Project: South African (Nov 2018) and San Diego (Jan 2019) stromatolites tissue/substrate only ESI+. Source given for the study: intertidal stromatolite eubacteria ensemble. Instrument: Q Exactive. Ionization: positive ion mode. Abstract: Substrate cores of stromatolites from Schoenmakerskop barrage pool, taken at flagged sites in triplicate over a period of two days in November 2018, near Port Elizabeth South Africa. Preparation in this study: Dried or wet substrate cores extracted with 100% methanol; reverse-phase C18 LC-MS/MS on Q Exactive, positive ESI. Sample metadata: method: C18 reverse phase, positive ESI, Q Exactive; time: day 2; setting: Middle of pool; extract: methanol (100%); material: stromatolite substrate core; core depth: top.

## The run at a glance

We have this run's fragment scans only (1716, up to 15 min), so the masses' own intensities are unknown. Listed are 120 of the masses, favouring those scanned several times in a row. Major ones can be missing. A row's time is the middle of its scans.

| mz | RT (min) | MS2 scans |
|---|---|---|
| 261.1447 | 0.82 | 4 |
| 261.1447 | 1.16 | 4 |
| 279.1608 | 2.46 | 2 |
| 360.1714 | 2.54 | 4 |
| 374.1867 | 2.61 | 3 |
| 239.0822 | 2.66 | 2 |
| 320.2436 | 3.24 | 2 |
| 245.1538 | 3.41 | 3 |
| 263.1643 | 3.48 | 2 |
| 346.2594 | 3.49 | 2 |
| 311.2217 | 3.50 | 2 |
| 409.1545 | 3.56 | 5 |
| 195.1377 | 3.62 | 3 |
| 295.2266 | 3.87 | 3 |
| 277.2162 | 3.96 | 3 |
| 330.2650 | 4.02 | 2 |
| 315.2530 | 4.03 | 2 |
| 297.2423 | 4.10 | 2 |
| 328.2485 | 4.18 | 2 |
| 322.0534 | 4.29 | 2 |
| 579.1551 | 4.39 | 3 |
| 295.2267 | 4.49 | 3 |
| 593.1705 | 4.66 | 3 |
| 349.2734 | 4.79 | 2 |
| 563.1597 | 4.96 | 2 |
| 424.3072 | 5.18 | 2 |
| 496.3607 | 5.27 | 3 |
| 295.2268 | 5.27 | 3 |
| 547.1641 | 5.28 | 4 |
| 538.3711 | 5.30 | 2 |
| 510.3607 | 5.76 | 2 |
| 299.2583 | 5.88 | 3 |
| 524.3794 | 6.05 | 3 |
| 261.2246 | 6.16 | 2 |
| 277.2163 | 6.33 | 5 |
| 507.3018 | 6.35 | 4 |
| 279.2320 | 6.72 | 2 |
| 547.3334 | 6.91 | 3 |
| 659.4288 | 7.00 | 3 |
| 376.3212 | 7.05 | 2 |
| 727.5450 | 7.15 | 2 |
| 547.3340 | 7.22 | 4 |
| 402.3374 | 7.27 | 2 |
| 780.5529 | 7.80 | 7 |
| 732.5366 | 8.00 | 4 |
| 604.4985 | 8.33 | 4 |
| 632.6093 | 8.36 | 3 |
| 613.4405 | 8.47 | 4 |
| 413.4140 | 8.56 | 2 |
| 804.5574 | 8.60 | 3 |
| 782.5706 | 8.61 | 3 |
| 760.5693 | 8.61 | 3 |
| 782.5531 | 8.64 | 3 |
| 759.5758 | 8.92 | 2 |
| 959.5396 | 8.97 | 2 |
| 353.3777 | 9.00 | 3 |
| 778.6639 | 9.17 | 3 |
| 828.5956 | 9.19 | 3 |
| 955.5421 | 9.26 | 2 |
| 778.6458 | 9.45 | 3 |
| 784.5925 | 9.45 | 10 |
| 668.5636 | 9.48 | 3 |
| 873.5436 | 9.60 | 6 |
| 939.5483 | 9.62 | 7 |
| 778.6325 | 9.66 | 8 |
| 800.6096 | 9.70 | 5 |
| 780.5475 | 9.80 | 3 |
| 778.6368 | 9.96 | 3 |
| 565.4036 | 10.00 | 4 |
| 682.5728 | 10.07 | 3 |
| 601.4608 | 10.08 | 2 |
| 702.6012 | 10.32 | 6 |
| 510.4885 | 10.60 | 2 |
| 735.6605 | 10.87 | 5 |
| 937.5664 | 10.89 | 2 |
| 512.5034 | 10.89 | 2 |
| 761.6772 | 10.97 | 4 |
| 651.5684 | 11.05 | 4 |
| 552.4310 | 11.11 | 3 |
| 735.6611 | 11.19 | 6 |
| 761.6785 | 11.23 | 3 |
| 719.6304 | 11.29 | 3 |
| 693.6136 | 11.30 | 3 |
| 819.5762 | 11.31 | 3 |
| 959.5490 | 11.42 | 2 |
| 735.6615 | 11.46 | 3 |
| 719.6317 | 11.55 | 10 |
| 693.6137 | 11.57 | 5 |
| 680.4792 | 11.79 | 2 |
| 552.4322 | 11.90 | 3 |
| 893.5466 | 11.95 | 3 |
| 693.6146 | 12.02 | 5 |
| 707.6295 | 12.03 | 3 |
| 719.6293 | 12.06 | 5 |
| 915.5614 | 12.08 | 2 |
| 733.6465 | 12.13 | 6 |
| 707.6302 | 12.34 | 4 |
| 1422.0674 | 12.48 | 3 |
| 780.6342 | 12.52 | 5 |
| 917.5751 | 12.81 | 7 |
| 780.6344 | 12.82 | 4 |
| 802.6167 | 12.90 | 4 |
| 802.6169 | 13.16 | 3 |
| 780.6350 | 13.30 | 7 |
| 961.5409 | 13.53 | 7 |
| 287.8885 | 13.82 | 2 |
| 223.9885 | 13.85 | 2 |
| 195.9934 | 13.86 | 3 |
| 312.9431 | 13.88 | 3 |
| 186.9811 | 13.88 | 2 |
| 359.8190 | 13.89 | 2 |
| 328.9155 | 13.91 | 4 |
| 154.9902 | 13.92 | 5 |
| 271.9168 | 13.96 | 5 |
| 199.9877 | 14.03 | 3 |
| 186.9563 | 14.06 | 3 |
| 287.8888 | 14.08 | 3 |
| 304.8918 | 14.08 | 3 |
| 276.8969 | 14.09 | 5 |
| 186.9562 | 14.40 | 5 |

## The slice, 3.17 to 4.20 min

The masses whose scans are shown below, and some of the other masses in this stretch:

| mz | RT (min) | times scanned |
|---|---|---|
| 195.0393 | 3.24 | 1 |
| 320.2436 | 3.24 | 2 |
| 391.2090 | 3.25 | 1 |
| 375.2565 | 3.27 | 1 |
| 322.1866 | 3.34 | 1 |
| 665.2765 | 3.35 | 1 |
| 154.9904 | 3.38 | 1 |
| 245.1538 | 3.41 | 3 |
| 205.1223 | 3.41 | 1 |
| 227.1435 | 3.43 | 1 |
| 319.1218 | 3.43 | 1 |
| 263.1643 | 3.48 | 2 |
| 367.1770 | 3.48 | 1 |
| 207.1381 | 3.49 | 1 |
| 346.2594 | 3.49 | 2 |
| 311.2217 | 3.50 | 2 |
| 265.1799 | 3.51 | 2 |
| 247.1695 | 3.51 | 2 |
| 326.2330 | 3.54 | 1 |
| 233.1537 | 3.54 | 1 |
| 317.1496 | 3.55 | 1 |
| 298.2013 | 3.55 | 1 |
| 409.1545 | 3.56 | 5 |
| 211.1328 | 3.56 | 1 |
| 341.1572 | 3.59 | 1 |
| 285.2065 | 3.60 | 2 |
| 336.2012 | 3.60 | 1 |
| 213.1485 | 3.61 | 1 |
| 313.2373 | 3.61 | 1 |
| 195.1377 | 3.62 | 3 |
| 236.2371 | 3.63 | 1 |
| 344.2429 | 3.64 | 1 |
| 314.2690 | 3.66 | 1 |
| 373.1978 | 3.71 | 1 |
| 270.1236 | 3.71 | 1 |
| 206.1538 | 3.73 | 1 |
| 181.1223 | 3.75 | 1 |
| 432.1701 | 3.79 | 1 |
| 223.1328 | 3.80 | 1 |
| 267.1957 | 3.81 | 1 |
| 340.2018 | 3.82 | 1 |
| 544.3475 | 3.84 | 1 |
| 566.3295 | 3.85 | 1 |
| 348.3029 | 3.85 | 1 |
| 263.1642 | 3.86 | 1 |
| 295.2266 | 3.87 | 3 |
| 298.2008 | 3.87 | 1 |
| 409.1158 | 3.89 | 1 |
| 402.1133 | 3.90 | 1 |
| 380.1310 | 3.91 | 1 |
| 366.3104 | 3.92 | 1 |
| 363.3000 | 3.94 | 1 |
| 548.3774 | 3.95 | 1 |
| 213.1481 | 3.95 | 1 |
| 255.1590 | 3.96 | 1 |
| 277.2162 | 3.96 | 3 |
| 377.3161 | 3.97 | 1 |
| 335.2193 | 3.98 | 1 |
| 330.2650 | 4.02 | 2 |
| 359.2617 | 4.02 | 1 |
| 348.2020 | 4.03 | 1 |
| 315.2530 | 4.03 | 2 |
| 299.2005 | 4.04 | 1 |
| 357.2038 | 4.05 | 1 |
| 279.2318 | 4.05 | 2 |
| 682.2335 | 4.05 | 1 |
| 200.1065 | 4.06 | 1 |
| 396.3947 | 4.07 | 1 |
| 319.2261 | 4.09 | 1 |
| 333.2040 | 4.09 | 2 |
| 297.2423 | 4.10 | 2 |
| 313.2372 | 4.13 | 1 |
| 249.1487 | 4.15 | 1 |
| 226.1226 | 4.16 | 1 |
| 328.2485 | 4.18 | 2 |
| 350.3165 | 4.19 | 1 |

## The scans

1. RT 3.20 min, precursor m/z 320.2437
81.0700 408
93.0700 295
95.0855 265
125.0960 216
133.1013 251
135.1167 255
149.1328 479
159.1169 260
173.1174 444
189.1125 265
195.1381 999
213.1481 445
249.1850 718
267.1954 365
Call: Composition C16H34NO5+; not identified further. (p = 0.99).
Peak assignments: 81.0700 C6H9+ | 93.0700 C7H9+ | 95.0855 C7H11+ | 125.0960 C8H13O+ | 133.1013 C10H13+ | 135.1167 C10H15+ | 149.1328 C11H17+ | 159.1169 C12H15+ | 173.1174 C9H17O3+ loss of C7H17NO2 | 189.1125 C9H17O4+ loss of C7H17NO | 249.1850 C16H25O2+ | 267.1954 C16H27O3+ loss of 2 H2O + NH3

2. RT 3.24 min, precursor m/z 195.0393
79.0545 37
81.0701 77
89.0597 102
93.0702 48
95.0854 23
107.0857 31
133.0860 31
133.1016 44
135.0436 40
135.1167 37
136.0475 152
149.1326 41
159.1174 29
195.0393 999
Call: Unassigned.

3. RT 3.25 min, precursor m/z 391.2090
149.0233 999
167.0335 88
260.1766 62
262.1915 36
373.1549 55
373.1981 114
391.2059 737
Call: Formula candidates: C20H32NaO6+ 0.23. Neutral losses: H2O to 373.1981.

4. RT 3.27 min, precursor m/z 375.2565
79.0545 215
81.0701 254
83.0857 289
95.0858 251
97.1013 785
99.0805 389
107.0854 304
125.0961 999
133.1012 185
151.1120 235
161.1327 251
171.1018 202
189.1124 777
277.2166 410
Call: Formula candidates: C20H39O4S+ 0.58. The first would be C20H38O4S as [M+H]+. Under C20H39O4S+: fragment formulas: 277.2166 C18H29O2+, 189.1124 C9H17O4+, 171.1018 C9H15O3+, 161.1327 C12H17+, 151.1120 C10H15O+, 133.1012 C10H13+, 125.0961 C8H13O+, 107.0854 C8H11+, 99.0805 C6H11O+, 97.1013 C7H13+, 95.0858 C7H11+, 83.0857 C6H11+, 81.0701 C6H9+, 79.0545 C6H7+.

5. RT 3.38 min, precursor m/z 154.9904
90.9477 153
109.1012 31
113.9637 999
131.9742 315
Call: Reads as inorganic or metal-containing ion. (p = 0.80)

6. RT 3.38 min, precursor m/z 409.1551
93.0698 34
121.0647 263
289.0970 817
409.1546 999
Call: Best ion formula, uncertain: C26H21N2O3+. (p = 0.74).
Peak assignments: 93.0698 C7H9+ | 121.0647 C8H9O+ | 289.0970 C18H13N2O2+ loss of C8H8O | 409.1546 C26H21N2O3+ (precursor)

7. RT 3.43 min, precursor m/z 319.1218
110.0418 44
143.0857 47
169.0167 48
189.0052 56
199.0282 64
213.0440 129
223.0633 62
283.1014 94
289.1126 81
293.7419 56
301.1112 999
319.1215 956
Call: Reads as metal adduct ion. (p = 0.75)

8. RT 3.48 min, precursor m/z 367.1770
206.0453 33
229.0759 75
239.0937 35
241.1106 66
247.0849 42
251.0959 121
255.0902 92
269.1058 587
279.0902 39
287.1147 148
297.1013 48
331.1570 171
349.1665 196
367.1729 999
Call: Formula candidates: C16H31O7S+ 0.10. Neutral losses: H2O to 349.1665, 2 H2O to 331.1570.

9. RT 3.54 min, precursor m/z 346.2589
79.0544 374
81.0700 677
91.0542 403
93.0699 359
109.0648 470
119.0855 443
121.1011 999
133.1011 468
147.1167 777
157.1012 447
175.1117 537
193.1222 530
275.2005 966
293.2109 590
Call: Ion C18H36NO5+, likely [M+NH4]+ of C18H32O5; structure open. (p = 0.97).
Peak assignments: 79.0544 C6H7+ | 81.0700 C6H9+ | 91.0542 C7H7+ | 93.0699 C7H9+ | 109.0648 C7H9O+ | 119.0855 C9H11+ | 121.1011 C9H13+ | 133.1011 C10H13+ | 147.1167 C11H15+ | 157.1012 C12H13+ | 175.1117 C12H15O+ | 275.2005 C18H27O2+ | 293.2109 C18H29O3+ loss of 2 H2O + NH3

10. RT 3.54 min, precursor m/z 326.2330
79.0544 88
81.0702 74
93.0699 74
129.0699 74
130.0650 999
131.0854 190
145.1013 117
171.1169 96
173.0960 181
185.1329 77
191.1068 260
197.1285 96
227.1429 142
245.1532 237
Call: Best ion formula, uncertain: C18H32NO4+. (p = 0.56).
Peak assignments: 79.0544 C6H7+ | 81.0702 C6H9+ | 93.0699 C7H9+ | 129.0699 C10H9+ | 130.0650 C9H8N+ | 131.0854 C10H11+ | 145.1013 C11H13+ | 171.1169 C13H15+ | 173.0960 C12H13O+ | 227.1429 C16H19O+ | 245.1532 C16H21O2+

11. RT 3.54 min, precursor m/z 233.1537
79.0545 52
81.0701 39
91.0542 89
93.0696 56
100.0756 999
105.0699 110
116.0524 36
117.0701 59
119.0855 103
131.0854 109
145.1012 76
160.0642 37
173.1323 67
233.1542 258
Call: Composition C15H21O2+; not identified further. Much of the strong signal is not assigned to this ion.

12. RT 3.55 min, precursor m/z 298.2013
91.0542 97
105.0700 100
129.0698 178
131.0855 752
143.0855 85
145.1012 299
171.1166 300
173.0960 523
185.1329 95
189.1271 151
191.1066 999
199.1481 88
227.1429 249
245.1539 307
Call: Ion C16H28NO4+, likely [M+NH4]+ of C16H24O4; structure open. (p = 0.98).
Chance of each structure for C16H24O4 [M+NH4]+: CCC(=O)C=CC1CCC(O)C1CC=CCCC(=O)O, p=0.28 | other, p=0.72
Peak assignments: 91.0542 C7H7+ | 105.0700 C8H9+ loss of C8H19NO4 | 129.0698 C10H9+ | 131.0855 C10H11+ | 143.0855 C11H11+ | 145.1012 C11H13+ | 171.1166 C13H15+ | 185.1329 C14H17+ | 189.1271 C13H17O+ | 199.1481 C15H19+ | 227.1429 C16H19O+ | 245.1539 C16H21O2+ loss of 2 H2O + NH3

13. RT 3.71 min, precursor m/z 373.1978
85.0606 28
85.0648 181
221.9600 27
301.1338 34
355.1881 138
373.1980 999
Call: Ion C20H30NaO5+, likely [M+Na]+ of C20H30O5; structure open. (p = 0.77).
Peak assignments: 85.0648 C5H9O+ | 355.1881 C20H28NaO4+ loss of H2O | 373.1980 C20H30NaO5+ (precursor)

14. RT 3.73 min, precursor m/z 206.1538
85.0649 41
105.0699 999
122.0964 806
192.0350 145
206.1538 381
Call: Ion C13H20NO+, likely [M+H]+ of C13H19NO; structure open. (p = 1.00). Class: Fatty Acyls.
Chance of each structure for C13H19NO [M+H]+: N-(2-phenylethyl)pentanamide, CCCCC(=O)NCCc1ccccc1, p=0.19 | 3-methyl-n-(2-phenylethyl)butanamide, CC(C)CC(=O)NCCc1ccccc1, p=0.19 | 2-Methylbutyric acid 2-phenylethylamide, CCC(C)C(=O)NCCc1ccccc1, p=0.03 | other, p=0.59
Peak assignments: 85.0649 C5H9O+ loss of C8H11N | 105.0699 C8H9+ loss of C5H11NO | 122.0964 C8H12N+ loss of C5H8O | 206.1538 C13H20NO+ (precursor)

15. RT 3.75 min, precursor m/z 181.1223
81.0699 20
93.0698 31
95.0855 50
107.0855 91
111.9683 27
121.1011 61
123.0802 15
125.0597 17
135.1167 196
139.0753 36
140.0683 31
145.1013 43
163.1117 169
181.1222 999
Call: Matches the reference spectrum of Dihydroactinidiolide. Formula C11H16O2, ion [M+H]+, structure C12=CC(=O)OC1(C)CCCC2(C)C. Class: Organoheterocyclic compounds / Benzofurans.
Peak assignments: 81.0699 C6H9+ loss of C5H8O2 | 93.0698 C7H9+ loss of C4H8O2 | 95.0855 C7H11+ loss of C4H6O2 | 107.0855 C8H11+ loss of C3H6O2 | 121.1011 C9H13+ loss of C2H4O2 | 123.0802 C8H11O+ loss of C3H6O | 125.0597 C7H9O2+ loss of C4H8 | 135.1167 C10H15+ loss of CH2O2 | 139.0753 C8H11O2+ loss of C3H6 | 145.1013 C11H13+ loss of 2 H2O | 163.1117 C11H15O+ loss of H2O | 181.1222 C11H17O2+ (precursor)

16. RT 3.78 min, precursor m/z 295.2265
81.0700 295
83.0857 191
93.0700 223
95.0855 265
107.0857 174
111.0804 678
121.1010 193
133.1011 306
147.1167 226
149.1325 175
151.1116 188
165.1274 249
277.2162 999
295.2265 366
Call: Composition C18H31O3+; not identified further. (p = 1.00).
Peak assignments: 81.0700 C6H9+ | 83.0857 C6H11+ | 93.0700 C7H9+ | 95.0855 C7H11+ | 107.0857 C8H11+ loss of C10H20O3 | 111.0804 C7H11O+ loss of C11H20O2 | 121.1010 C9H13+ loss of C9H18O3 | 133.1011 C10H13+ loss of C8H18O3 | 147.1167 C11H15+ loss of C7H16O3 | 149.1325 C11H17+ loss of C7H14O3 | 151.1116 C10H15O+ loss of C8H16O2 | 165.1274 C11H17O+ loss of C7H14O2 | 277.2162 C18H29O2+ loss of H2O | 295.2265 C18H31O3+ (precursor)

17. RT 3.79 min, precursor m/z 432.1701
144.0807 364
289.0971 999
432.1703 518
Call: Best ion formula, uncertain: C28H22N3O2+. (p = 0.54).
Peak assignments: 144.0807 C10H10N+ | 289.0971 C18H13N2O2+ loss of C10H9N | 432.1703 C28H22N3O2+ (precursor)

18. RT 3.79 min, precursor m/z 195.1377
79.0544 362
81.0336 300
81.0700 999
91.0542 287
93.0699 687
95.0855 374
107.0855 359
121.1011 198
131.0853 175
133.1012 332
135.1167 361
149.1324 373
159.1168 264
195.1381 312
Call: Composition C12H19O2+; not identified further. (p = 1.00).
Peak assignments: 79.0544 C6H7+ loss of C6H12O2 | 81.0336 C5H5O+ loss of C7H14O | 81.0700 C6H9+ loss of C6H10O2 | 91.0542 C7H7+ loss of C5H12O2 | 93.0699 C7H9+ loss of C5H10O2 | 95.0855 C7H11+ loss of C5H8O2 | 107.0855 C8H11+ loss of C4H8O2 | 121.1011 C9H13+ loss of C3H6O2 | 131.0853 C10H11+ | 133.1012 C10H13+ loss of C2H6O2 | 135.1167 C10H15+ loss of C2H4O2 | 149.1324 C11H17+ loss of CH2O2 | 159.1168 C12H15+ loss of 2 H2O | 195.1381 C12H19O2+ (precursor)

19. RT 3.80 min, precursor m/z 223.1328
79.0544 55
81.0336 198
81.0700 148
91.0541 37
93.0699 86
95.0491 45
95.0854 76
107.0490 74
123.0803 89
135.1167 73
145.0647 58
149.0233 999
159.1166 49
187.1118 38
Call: Ion C13H19O3+, likely [M+H]+ of C13H18O3; structure open. Much of the strong signal is not assigned to this ion.

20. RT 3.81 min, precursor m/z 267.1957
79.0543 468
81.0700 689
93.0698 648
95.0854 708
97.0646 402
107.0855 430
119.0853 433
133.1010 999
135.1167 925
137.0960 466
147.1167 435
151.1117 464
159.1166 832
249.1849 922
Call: Composition C16H27O3+; not identified further. (p = 1.00).
Peak assignments: 79.0543 C6H7+ loss of C10H20O3 | 81.0700 C6H9+ loss of C10H18O3 | 93.0698 C7H9+ loss of C9H18O3 | 95.0854 C7H11+ loss of C9H16O3 | 97.0646 C6H9O+ loss of C10H18O2 | 107.0855 C8H11+ loss of C8H16O3 | 119.0853 C9H11+ loss of C7H16O3 | 133.1010 C10H13+ loss of C6H14O3 | 135.1167 C10H15+ loss of C6H12O3 | 137.0960 C9H13O+ loss of C7H14O2 | 147.1167 C11H15+ loss of C5H12O3 | 151.1117 C10H15O+ loss of C6H12O2 | 249.1849 C16H25O2+ loss of H2O

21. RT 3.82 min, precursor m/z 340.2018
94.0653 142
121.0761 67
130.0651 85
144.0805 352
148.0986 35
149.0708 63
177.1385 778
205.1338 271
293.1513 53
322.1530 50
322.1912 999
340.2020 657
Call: Ion C20H26N3O2+, likely [M+H]+ of C20H25N3O2; structure open. (p = 0.87). Class: Indoles and derivatives.
Peak assignments: 94.0653 C6H8N+ | 121.0761 C7H9N2+ | 130.0651 C9H8N+ | 144.0805 C10H10N+ loss of C10H16N2O2 | 149.0708 C8H9N2O+ loss of C12H17NO | 177.1385 C11H17N2+ loss of C9H9NO2 | 205.1338 C12H17N2O+ loss of C8H9NO | 322.1912 C20H24N3O+ loss of H2O | 340.2020 C20H26N3O2+ (precursor)

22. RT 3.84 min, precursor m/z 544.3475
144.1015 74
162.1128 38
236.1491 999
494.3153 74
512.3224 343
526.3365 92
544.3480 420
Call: Best formula C28H49NO9 as [M+H]+; not identified further.
Peak assignments: 144.1015 C7H14NO2+ | 236.1491 C10H22NO5+ | 512.3224 C27H46NO8+ loss of CH4O | 526.3365 C28H48NO8+ loss of H2O | 544.3480 C28H50NO9+ (precursor)

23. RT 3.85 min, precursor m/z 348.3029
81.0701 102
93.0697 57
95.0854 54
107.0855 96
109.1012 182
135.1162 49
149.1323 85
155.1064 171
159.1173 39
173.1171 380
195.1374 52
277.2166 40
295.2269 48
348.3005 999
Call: Small ions: 159.1173 C12H15+, 135.1162 C10H15+, 109.1012 C8H13+, 107.0855 C8H11+, 95.0854 C7H11+, 93.0697 C7H9+, 81.0701 C6H9+.

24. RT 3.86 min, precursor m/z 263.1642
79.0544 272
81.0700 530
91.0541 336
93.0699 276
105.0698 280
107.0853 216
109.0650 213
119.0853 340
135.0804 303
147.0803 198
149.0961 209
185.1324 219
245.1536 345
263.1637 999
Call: Composition C16H23O3+; not identified further. (p = 1.00).
Peak assignments: 79.0544 C6H7+ loss of C10H16O3 | 81.0700 C6H9+ loss of C10H14O3 | 91.0541 C7H7+ loss of C9H16O3 | 93.0699 C7H9+ loss of C9H14O3 | 105.0698 C8H9+ loss of C8H14O3 | 107.0853 C8H11+ loss of C8H12O3 | 109.0650 C7H9O+ loss of C9H14O2 | 119.0853 C9H11+ loss of C7H12O3 | 135.0804 C9H11O+ loss of C7H12O2 | 147.0803 C10H11O+ loss of C6H12O2 | 149.0961 C10H13O+ loss of C6H10O2 | 185.1324 C14H17+ loss of C2H6O3 | 245.1536 C16H21O2+ loss of H2O | 263.1637 C16H23O3+ (precursor)

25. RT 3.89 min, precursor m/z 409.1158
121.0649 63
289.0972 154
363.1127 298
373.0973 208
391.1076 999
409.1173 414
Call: Small ions: 121.0649 C8H9O+.

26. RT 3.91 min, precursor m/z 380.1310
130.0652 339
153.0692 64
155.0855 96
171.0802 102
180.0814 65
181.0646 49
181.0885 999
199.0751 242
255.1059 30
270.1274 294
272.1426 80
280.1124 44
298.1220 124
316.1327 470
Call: Formula candidates: C22H22NO3S+ 0.86. The first would be C22H21NO3S as [M+H]+. Under C22H22NO3S+: assigned ions: 316.1327 C21H18NO2+, 298.1220 C21H16NO+, 280.1124 C21H14N+, 272.1426 C20H18N+, 270.1274 C20H16N+, 199.0751 C13H11O2+, 181.0646 C13H9O+, 171.0802 C12H11O+, 155.0855 C12H11+, 153.0692 C12H9+, 130.0652 C9H8N+.

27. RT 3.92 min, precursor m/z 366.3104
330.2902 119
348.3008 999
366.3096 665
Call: Ion C21H40N3O2+, likely [M+H]+ of C21H39N3O2; structure open. (p = 0.89).
Chance of each structure for C21H39N3O2 [M+H]+: C=C(CCC(C)C)C1CCC(C)(O)C2CCC(O)(CCNC(=N)N)C2C1 (in silico), p=0.06 | CCCCCCC(O)CCCCCCCCC(=O)NCCc1c[nH]cn1 (in silico), p=0.04 | other, p=0.90
Peak assignments: 330.2902 C21H36N3+ loss of 2 H2O | 348.3008 C21H38N3O+ loss of H2O | 366.3096 C21H40N3O2+ (precursor)

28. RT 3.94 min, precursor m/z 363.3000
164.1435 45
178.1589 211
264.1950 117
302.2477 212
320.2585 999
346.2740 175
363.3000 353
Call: Best ion formula, uncertain: C22H39N2O2+. (p = 0.81).
Peak assignments: 164.1435 C11H18N+ loss of C11H21NO2 | 178.1589 C12H20N+ loss of C10H19NO2 | 264.1950 C16H26NO2+ loss of C6H13N | 302.2477 C20H32NO+ loss of C2H7NO | 320.2585 C20H34NO2+ loss of C2H5N | 346.2740 C22H36NO2+ loss of NH3 | 363.3000 C22H39N2O2+ (precursor)

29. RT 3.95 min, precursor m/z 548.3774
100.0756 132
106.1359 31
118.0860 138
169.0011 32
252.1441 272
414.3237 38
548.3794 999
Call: Best ion formula, uncertain: C28H54NO9+. (p = 0.59).
Peak assignments: 100.0756 C5H10NO+ | 118.0860 C5H12NO2+ | 252.1441 C10H22NO6+ | 548.3794 C28H54NO9+ (precursor)

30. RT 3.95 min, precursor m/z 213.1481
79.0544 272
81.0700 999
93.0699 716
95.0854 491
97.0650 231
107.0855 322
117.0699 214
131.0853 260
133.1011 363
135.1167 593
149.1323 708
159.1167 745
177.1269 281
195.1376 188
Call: Composition C12H21O3+; not identified further. (p = 1.00).
Chance of each structure for C12H22O4 [M+H-H2O]+: Dodecanedioic acid, O=C(O)CCCCCCCCCCC(=O)O, p=0.13 | other, p=0.87
Peak assignments: 79.0544 C6H7+ loss of C6H14O3 | 81.0700 C6H9+ loss of C6H12O3 | 93.0699 C7H9+ loss of C5H12O3 | 95.0854 C7H11+ loss of C5H10O3 | 97.0650 C6H9O+ loss of C6H12O2 | 107.0855 C8H11+ loss of C4H10O3 | 117.0699 C9H9+ | 131.0853 C10H11+ | 133.1011 C10H13+ | 135.1167 C10H15+ loss of C2H6O3 | 149.1323 C11H17+ loss of CH2O2 + H2O | 159.1167 C12H15+ loss of 3 H2O | 177.1269 C12H17O+ loss of 2 H2O | 195.1376 C12H19O2+ loss of H2O

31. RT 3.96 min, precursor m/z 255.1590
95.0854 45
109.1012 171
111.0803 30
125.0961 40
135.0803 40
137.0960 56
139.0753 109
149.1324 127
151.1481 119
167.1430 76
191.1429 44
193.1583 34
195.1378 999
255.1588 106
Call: Composition C14H23O4+; not identified further. (p = 0.99).
Peak assignments: 95.0854 C7H11+ loss of C7H12O4 | 109.1012 C8H13+ loss of C6H10O4 | 125.0961 C8H13O+ loss of C6H10O3 | 135.0803 C9H11O+ loss of C5H12O3 | 137.0960 C9H13O+ loss of C5H10O3 | 139.0753 C8H11O2+ loss of C6H12O2 | 149.1324 C11H17+ loss of C3H6O4 | 151.1481 C11H19+ loss of C3H4O4 | 167.1430 C11H19O+ loss of C3H4O3 | 191.1429 C13H19O+ loss of CH2O2 + H2O | 195.1378 C12H19O2+ loss of C2H4O2 | 255.1588 C14H23O4+ (precursor)

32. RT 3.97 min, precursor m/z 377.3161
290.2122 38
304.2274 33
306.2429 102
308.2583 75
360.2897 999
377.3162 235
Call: Composition C23H41N2O2+; not identified further. (p = 1.00).
Peak assignments: 306.2429 C19H32NO2+ loss of C4H9N | 308.2583 C19H34NO2+ loss of C4H7N | 360.2897 C23H38NO2+ loss of NH3 | 377.3162 C23H41N2O2+ (precursor)

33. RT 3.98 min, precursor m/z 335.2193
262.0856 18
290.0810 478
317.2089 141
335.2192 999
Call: Best ion formula, uncertain: C18H32NaO4+.

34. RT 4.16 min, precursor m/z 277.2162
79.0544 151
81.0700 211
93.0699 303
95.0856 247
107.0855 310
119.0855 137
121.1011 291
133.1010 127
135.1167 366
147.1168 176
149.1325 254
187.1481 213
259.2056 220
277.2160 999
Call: Composition C18H29O2+; not identified further. (p = 1.00).
Peak assignments: 79.0544 C6H7+ loss of C12H22O2 | 81.0700 C6H9+ loss of C12H20O2 | 93.0699 C7H9+ loss of C11H20O2 | 95.0856 C7H11+ loss of C11H18O2 | 107.0855 C8H11+ loss of C10H18O2 | 119.0855 C9H11+ loss of C9H18O2 | 121.1011 C9H13+ loss of C9H16O2 | 133.1010 C10H13+ loss of C8H16O2 | 135.1167 C10H15+ loss of C8H14O2 | 147.1168 C11H15+ loss of C7H14O2 | 149.1325 C11H17+ loss of C7H12O2 | 187.1481 C14H19+ loss of C4H10O2 | 259.2056 C18H27O+ loss of H2O | 277.2160 C18H29O2+ (precursor)

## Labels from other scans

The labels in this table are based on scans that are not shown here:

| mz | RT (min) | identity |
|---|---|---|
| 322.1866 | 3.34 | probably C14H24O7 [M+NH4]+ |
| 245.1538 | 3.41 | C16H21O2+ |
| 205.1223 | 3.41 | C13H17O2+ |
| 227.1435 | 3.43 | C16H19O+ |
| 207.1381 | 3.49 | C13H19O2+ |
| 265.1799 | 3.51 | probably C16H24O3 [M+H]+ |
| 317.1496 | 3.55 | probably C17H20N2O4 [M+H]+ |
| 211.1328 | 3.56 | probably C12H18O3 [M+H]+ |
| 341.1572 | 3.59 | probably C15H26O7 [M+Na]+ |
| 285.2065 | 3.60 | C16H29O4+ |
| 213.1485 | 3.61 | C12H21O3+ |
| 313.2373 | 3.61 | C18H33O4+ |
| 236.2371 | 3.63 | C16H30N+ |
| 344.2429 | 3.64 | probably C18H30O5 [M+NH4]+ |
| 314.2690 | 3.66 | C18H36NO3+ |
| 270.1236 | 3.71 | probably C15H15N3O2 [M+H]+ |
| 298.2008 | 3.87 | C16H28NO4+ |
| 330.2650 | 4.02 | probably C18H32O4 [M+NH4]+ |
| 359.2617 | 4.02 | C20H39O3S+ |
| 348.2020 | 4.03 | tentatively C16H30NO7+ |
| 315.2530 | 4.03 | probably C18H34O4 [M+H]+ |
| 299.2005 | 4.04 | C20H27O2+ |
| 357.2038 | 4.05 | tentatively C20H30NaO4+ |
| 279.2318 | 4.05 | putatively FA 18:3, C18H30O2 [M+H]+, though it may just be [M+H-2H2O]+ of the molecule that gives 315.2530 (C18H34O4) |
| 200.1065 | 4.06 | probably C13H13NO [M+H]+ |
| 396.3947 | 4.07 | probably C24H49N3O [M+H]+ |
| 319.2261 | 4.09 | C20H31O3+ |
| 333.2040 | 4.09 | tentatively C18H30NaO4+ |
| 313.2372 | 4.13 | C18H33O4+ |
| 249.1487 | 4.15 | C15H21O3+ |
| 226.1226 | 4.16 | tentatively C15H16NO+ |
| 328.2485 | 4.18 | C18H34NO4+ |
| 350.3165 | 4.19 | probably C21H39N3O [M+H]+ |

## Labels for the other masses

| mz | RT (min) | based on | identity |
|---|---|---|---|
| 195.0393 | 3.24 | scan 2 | unknown |
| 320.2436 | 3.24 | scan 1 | C16H34NO5+ |
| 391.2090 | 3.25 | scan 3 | unknown |
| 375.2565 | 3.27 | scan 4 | unknown |
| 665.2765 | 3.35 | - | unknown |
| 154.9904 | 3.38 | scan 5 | probably an inorganic or metal-containing ion |
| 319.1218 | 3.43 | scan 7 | probably a metal adduct ion |
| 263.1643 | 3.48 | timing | probably [M+H-H2O]+ of the molecule that gives 298.2013 (C16H24O4) |
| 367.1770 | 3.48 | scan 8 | unknown |
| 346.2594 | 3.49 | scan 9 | probably C18H32O5 [M+NH4]+ |
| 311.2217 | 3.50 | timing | probably [M+H-H2O]+ of the molecule that gives 346.2594 (C18H32O5) |
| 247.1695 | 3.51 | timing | probably [M+H-H2O]+ of the molecule that gives 265.1799 (C16H24O3) |
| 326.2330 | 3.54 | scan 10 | tentatively C18H32NO4+ |
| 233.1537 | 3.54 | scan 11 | probably C15H21O2+ (the spectrum may be mixed) |
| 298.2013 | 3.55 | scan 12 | probably C16H24O4 [M+NH4]+ |
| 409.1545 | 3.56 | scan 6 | tentatively C26H21N2O3+ |
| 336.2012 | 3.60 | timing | probably [M+NH4]+ of the molecule that gives 341.1572 (C15H26O7) |
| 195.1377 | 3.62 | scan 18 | C12H19O2+ |
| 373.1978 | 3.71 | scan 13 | probably C20H30O5 [M+Na]+ |
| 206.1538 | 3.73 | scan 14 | probably C13H19NO [M+H]+ |
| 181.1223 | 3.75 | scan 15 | putatively Dihydroactinidiolide, C11H16O2 [M+H]+ |
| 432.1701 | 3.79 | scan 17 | tentatively C28H22N3O2+ |
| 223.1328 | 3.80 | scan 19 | probably C13H18O3 [M+H]+ (the spectrum may be mixed) |
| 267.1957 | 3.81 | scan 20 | C16H27O3+ |
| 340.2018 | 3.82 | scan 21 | probably C20H25N3O2 [M+H]+ |
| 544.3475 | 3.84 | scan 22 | probably C28H49NO9 [M+H]+ |
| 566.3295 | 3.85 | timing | probably [M+Na]+ of the molecule that gives 544.3475 (C28H49NO9) |
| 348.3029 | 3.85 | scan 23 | unknown |
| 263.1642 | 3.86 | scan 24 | C16H23O3+ |
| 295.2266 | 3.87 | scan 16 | C18H31O3+ |
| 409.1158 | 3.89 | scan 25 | unknown |
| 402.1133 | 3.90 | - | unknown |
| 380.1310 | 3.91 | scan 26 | unknown |
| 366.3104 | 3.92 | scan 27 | probably C21H39N3O2 [M+H]+ |
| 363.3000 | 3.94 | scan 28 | tentatively C22H39N2O2+ |
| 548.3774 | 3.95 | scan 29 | tentatively C28H54NO9+ |
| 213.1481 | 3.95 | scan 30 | C12H21O3+ |
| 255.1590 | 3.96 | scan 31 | C14H23O4+ |
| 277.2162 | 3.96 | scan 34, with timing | probably [M+H-2H2O]+ of the molecule that gives 330.2650 (C18H32O4) |
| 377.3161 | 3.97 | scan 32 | C23H41N2O2+ |
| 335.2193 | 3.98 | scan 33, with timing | probably [M+Na]+ of the molecule that gives 330.2650 (C18H32O4) |
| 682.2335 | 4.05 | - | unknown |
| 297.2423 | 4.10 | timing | probably [M+H-H2O]+ of the molecule that gives 315.2530 (C18H34O4) |

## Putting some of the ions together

- At 3.49 min, 2 masses probably come from one molecule, C18H32O5: 346.2594 [M+NH4]+ and 311.2217 [M+H-H2O]+.
- At 3.51 min, 2 masses probably come from one molecule, C16H24O3: 265.1799 [M+H]+ and 247.1695 [M+H-H2O]+.
- At 3.55 min, 2 masses probably come from one molecule, C16H24O4: 298.2013 [M+NH4]+ and 263.1643 [M+H-H2O]+.
- At 3.59 min, 2 masses probably come from one molecule, C15H26O7: 341.1572 [M+Na]+ and 336.2012 [M+NH4]+.
- At 3.84 min, 2 masses probably come from one molecule, C28H49NO9: 544.3475 [M+H]+ and 566.3295 [M+Na]+.
- At 4.02 min, 3 masses probably come from one molecule, C18H32O4: 330.2650 [M+NH4]+, 335.2193 [M+Na]+ and 277.2162 [M+H-2H2O]+.
- At 4.03 min, 2 masses probably come from one molecule, C18H34O4: 315.2530 [M+H]+ and 297.2423 [M+H-H2O]+.